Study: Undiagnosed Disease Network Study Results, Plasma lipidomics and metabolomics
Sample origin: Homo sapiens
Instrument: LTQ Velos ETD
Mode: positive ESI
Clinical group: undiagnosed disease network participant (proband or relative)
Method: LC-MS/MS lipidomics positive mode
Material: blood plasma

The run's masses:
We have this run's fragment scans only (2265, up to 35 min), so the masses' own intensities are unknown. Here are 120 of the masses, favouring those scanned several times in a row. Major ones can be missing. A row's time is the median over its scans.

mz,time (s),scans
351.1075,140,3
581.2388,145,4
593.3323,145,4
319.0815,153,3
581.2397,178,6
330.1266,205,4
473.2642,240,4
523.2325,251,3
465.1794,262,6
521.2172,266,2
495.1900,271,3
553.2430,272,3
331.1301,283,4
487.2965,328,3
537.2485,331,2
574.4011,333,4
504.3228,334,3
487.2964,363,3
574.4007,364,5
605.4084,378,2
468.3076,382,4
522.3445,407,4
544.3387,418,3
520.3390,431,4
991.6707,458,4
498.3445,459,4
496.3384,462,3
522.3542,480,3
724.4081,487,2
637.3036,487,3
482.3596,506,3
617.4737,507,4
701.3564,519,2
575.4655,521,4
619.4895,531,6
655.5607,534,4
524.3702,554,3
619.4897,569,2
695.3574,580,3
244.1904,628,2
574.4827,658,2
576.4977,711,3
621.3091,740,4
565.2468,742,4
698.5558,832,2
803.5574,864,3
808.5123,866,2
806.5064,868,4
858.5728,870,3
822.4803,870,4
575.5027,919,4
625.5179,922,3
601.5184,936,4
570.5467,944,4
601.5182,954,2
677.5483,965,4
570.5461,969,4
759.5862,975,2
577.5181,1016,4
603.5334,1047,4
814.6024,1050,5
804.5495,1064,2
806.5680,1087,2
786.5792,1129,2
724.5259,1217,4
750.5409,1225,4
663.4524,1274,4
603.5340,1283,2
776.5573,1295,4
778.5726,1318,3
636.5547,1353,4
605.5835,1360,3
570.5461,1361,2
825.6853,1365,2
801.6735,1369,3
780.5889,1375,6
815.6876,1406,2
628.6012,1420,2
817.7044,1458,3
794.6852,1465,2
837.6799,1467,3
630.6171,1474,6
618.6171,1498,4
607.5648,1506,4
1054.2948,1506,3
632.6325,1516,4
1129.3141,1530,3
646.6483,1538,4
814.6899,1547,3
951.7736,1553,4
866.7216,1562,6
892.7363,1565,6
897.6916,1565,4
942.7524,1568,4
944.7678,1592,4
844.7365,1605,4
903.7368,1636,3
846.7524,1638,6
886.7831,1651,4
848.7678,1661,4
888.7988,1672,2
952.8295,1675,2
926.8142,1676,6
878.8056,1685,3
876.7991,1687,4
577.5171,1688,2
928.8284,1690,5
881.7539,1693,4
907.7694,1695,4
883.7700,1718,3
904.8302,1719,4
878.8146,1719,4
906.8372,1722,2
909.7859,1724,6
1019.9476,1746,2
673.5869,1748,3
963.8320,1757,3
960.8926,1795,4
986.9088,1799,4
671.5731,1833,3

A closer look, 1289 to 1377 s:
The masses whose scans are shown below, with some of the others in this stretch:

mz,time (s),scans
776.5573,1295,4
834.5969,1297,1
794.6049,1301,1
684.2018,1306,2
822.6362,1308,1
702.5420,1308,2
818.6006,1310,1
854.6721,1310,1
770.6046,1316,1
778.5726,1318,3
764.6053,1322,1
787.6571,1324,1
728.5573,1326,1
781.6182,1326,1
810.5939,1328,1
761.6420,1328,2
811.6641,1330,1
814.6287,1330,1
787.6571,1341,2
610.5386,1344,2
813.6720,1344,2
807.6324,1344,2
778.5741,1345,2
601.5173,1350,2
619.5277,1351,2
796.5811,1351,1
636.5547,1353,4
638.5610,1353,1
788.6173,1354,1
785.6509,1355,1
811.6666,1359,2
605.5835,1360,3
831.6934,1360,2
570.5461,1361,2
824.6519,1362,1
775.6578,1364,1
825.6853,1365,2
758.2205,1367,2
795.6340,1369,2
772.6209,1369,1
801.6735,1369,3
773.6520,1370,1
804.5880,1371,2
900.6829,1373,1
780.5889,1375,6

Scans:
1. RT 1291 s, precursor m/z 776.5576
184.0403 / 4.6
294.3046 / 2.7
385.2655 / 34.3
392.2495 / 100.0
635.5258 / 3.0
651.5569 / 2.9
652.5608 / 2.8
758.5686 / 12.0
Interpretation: Ion C45H79NO7P+, likely [M+H]+ of C45H78NO7P; structure open. This scan alone may not settle the call. (p = 0.74)

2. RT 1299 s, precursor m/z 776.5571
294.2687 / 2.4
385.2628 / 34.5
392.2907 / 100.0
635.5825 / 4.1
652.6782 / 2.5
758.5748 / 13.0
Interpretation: Ion formula probably C45H79NO7P+. This scan alone may not settle the call. (p = 0.76)

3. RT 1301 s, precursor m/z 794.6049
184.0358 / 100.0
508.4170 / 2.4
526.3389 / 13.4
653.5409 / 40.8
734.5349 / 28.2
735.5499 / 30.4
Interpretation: Ion C46H85NO7P+, likely [M+H]+ of C46H84NO7P; structure open. (p = 0.75) Likely class: Glycerophospholipids. This scan alone may not settle the call.

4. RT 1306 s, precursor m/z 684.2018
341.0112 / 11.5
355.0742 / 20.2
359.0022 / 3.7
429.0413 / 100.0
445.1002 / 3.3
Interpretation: Likely siloxane background ion. This scan alone may not settle the call. (p = 0.93)

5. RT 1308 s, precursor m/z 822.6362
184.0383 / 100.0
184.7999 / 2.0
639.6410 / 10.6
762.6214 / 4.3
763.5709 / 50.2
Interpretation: Ion C48H89NO7P+, likely [M+H]+ of C48H88NO7P; structure open. This scan alone may not settle the call. (p = 0.75)

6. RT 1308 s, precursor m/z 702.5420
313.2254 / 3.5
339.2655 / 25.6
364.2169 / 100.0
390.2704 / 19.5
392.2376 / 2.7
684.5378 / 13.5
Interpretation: Ion formula probably C39H77NO7P+. (p = 0.61)

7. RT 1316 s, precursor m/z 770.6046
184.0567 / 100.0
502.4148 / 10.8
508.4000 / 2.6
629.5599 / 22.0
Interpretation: Composition C44H85NO7P+; not identified further. This scan alone may not settle the call.

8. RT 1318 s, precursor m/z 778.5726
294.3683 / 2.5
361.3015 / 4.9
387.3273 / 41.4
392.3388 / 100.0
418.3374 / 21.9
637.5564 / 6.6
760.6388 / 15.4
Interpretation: Ion formula probably C45H81NO7P+.

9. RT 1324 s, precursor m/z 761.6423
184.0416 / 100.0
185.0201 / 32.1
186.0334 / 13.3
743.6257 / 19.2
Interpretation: Ion formula probably C43H88N2O6P+. What was isolated is the M+2 isotope of that ion.

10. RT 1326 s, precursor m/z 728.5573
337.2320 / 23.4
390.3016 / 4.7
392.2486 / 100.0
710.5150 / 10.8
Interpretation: Tentatively the lipid PE O-36:3 (C41H78NO7P, [M+H]+). This scan alone may not settle the call. (p = 0.67)

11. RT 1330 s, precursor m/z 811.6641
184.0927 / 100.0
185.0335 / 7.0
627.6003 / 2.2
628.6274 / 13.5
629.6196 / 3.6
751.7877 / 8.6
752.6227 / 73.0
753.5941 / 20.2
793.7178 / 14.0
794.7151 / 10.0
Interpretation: Ion formula probably C47H92N2O6P+. This scan alone may not settle the call.

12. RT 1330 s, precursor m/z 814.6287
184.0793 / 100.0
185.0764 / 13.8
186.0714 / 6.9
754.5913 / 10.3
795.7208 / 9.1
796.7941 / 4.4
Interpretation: Ion formula probably C46H89NO8P+. This scan alone may not settle the call. Much of the strong signal is not assigned to this ion.

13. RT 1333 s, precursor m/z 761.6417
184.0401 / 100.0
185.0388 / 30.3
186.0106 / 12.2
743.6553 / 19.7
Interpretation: Ion formula probably C43H88N2O6P+. What was isolated is the M+2 isotope of that ion.

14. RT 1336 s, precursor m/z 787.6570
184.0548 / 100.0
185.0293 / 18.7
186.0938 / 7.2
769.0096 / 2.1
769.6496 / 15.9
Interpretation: Ion formula probably C45H90N2O6P+. What was isolated is the M+2 isotope of that ion.

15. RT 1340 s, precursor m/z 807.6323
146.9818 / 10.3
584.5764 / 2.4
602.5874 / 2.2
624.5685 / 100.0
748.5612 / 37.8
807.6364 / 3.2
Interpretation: Tentatively the lipid SM 40:2;O2 (C45H89N2O6P, [M+Na]+). (p = 0.51)

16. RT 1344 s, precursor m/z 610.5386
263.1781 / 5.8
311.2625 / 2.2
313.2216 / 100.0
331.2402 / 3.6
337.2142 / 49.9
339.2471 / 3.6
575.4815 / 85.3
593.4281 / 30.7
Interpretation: Ion formula probably C37H72NO5+. Much of the strong signal is not assigned to this ion.

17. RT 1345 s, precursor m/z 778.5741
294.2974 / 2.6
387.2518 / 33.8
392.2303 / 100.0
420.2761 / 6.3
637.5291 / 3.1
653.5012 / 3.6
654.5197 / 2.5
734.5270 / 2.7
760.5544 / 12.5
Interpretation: Composition C45H81NO7P+; not identified further. This scan alone may not settle the call. (p = 0.96)

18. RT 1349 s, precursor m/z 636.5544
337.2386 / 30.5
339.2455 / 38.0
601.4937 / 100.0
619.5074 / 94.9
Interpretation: Ion formula probably C39H74NO5+. This scan alone may not settle the call. Much of the strong signal is not assigned to this ion.

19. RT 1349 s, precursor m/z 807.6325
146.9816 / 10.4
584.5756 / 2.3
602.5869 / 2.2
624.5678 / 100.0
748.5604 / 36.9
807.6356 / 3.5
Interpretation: Tentatively the lipid SM 40:2;O2 (C45H89N2O6P, [M+Na]+). (p = 0.51)

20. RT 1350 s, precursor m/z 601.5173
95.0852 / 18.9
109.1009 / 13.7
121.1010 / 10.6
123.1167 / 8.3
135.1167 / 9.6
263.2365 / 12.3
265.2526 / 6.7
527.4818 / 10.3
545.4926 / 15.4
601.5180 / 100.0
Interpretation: Ion formula probably C39H69O4+. (p = 0.85)

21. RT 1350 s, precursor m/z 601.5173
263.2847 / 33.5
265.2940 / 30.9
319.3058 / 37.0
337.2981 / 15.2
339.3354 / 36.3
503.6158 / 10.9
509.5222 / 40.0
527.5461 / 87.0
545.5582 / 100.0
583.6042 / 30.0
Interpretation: Ion formula probably C39H69O4+. Much of the strong signal is not assigned to this ion.

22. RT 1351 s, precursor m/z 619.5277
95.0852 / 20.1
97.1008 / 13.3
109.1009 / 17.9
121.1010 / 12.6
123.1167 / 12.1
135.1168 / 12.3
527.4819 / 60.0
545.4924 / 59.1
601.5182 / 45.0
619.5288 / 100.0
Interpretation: Ion C39H71O5+, likely [M+H]+ of C39H70O5; structure open. (p = 0.85)

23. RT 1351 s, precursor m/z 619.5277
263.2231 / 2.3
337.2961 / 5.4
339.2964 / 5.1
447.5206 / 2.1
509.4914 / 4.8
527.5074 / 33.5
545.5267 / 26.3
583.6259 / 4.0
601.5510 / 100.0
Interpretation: Ion formula probably C39H71O5+. This scan alone may not settle the call. Much of the strong signal is not assigned to this ion.

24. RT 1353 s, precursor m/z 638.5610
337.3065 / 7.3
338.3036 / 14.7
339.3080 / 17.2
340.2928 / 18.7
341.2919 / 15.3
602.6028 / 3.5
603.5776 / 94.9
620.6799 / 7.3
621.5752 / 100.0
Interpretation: Ion formula probably C39H74NO5+. What was isolated is the M+2 isotope of that ion.

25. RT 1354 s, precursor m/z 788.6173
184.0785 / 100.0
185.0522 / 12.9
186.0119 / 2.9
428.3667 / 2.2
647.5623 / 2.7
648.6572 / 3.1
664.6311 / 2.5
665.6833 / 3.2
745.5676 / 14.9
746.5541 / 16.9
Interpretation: Ion formula probably C44H87NO8P+. This scan alone may not settle the call. Much of the strong signal is not assigned to this ion.

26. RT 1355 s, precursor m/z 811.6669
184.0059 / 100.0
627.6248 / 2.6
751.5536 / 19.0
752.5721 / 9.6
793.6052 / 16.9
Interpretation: Ion formula probably C47H92N2O6P+. This scan alone may not settle the call.

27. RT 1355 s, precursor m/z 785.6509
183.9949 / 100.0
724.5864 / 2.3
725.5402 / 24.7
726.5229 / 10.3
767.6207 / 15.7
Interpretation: Ion formula probably C45H90N2O6P+.

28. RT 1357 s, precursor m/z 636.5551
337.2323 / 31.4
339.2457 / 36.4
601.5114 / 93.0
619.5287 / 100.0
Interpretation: Elutes with scan 22, and the two masses fit one molecule, C39H70O5, as [M+H]+ there and [M+NH4]+ here. So this ion is probably C39H74NO5+.

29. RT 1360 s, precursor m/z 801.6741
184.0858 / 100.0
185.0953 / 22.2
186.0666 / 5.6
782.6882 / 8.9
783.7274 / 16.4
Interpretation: Tentatively the lipid SM 41:2;O2 (C46H91N2O6P, [M+H]+). What was isolated is the M+2 isotope of that ion. (p = 0.61)

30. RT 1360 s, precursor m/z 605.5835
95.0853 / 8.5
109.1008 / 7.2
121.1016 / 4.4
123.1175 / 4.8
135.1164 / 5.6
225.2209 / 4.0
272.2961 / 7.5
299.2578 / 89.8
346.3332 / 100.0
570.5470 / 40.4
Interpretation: Neutral losses: H2O + NH3 to 570.5470. Low-mass fragments fit 135.1164 C10H15+, 109.1008 C8H13+, 95.0853 C7H11+.

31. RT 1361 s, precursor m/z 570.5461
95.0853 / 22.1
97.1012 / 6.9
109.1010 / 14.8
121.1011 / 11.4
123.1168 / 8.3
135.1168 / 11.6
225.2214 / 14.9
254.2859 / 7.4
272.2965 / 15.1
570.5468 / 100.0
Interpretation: Ion formula probably C35H72NO4+. This scan alone may not settle the call. (p = 0.77)

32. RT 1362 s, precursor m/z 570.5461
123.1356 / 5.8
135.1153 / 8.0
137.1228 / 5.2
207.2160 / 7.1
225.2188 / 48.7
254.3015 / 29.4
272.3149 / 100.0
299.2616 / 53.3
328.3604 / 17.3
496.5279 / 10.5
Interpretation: Ion formula probably C35H72NO4+. This scan alone may not settle the call.

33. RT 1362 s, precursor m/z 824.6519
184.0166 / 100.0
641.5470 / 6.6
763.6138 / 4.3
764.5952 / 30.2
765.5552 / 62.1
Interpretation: Ion C48H91NO7P+, likely [M+H]+ of C48H90NO7P; structure open. (p = 0.75) Likely class: Glycerophospholipids. This scan alone may not settle the call.

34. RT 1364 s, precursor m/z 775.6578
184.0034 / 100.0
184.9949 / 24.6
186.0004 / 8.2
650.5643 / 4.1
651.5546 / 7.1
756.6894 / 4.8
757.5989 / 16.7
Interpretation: Ion formula probably C44H90N2O6P+. What was isolated is the M+2 isotope of that ion.

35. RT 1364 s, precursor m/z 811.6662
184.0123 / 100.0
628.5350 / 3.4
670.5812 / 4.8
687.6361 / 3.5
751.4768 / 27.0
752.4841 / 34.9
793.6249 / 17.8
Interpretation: Probably SM 42:3;O2, C47H91N2O6P, as [M+H]+. This scan alone may not settle the call. (p = 0.76)

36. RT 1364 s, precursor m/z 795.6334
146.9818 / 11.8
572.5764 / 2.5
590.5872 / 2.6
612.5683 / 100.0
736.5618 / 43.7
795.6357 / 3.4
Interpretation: Ion C44H89N2NaO6P+, likely [M+Na]+ of C44H89N2O6P; structure open. (p = 0.76) Likely class: Sphingolipids.

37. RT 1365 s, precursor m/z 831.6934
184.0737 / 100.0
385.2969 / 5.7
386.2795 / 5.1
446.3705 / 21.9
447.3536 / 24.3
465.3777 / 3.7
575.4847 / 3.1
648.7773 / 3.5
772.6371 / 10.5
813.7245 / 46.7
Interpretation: Ion formula probably C47H96N2O7P+.

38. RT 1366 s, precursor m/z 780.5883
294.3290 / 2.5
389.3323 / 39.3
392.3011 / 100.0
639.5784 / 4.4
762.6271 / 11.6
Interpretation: Composition C45H83NO7P+; not identified further.

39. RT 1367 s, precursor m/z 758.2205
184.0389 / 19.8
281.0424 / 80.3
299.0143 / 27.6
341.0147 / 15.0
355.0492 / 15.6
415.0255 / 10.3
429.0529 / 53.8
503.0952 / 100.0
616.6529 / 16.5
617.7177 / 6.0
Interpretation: Likely siloxane background ion. This scan alone may not settle the call. (p = 0.93)

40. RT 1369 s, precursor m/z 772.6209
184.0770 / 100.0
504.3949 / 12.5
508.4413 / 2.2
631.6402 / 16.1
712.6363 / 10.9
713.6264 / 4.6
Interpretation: Ion formula probably C44H87NO7P+.

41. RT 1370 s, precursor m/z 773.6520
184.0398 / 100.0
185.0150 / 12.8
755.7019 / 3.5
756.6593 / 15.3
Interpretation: Comes out with scan 36, and the two masses fit one molecule, C44H89N2O6P, as [M+Na]+ there and [M+H]+ here. That would make the ion C44H90N2O6P+.

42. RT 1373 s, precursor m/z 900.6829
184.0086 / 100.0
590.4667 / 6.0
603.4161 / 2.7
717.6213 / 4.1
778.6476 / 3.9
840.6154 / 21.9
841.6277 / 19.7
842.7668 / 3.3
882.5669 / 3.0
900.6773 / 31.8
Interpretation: Ion formula probably C54H95NO7P+. This scan alone may not settle the call.

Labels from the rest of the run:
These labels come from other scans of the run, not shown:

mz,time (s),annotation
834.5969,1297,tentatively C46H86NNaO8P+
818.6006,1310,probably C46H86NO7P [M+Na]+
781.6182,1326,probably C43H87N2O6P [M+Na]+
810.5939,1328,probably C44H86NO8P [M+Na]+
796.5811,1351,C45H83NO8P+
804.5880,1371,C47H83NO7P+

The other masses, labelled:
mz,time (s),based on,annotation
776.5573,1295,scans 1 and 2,probably C45H78NO7P [M+H]+
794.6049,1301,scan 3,probably C46H84NO7P [M+H]+
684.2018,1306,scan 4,probably a siloxane background ion
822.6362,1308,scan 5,probably C48H88NO7P [M+H]+
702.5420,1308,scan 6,tentatively C39H77NO7P+
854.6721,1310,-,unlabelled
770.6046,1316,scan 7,probably C44H85NO7P+
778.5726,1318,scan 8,tentatively C45H81NO7P+
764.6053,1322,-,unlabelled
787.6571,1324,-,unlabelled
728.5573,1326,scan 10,"tentatively PE O-36:3, C41H78NO7P [M+H]+"
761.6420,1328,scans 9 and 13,perhaps an isotope peak of C43H88N2O6P+
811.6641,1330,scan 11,tentatively C47H92N2O6P+
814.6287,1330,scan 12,tentatively C46H89NO8P+ (the spectrum may be mixed)
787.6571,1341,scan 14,perhaps an isotope peak of C45H90N2O6P+
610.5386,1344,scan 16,tentatively C37H72NO5+ (the spectrum may be mixed)
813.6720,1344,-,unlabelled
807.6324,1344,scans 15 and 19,"tentatively SM 40:2;O2, C45H89N2O6P [M+Na]+"
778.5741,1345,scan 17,probably C45H81NO7P+
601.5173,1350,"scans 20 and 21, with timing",probably [M+H-H2O]+ of the molecule that gives 619.5277 (C39H70O5)
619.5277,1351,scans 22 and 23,probably C39H70O5 [M+H]+
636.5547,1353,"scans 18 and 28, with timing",probably [M+NH4]+ of the molecule that gives 619.5277 (C39H70O5)
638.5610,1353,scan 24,perhaps an isotope peak of C39H74NO5+
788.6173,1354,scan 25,tentatively C44H87NO8P+ (the spectrum may be mixed)
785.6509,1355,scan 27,tentatively C45H90N2O6P+
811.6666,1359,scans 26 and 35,"likely SM 42:3;O2, C47H91N2O6P [M+H]+"
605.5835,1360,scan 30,unlabelled
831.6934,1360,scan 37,tentatively C47H96N2O7P+
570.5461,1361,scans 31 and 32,tentatively C35H72NO4+
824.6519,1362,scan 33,probably C48H90NO7P [M+H]+
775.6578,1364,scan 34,perhaps an isotope peak of C44H90N2O6P+
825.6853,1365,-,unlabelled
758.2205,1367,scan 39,probably a siloxane background ion
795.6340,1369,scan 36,probably C44H89N2O6P [M+Na]+
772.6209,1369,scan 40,tentatively C44H87NO7P+
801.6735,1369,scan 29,perhaps an isotope peak of C46H92N2O6P+
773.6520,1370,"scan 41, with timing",probably [M+H]+ of the molecule that gives 795.6340 (C44H89N2O6P)
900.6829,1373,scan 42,tentatively C54H95NO7P+
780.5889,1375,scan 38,probably C45H83NO7P+

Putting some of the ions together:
- At 1351 s, 3 masses probably come from one molecule, C39H70O5: 619.5277 [M+H]+, 636.5547 [M+NH4]+ and 601.5173 [M+H-H2O]+.
- At 1369 s, 2 masses probably come from one molecule, C44H89N2O6P: 795.6340 [M+Na]+ and 773.6520 [M+H]+.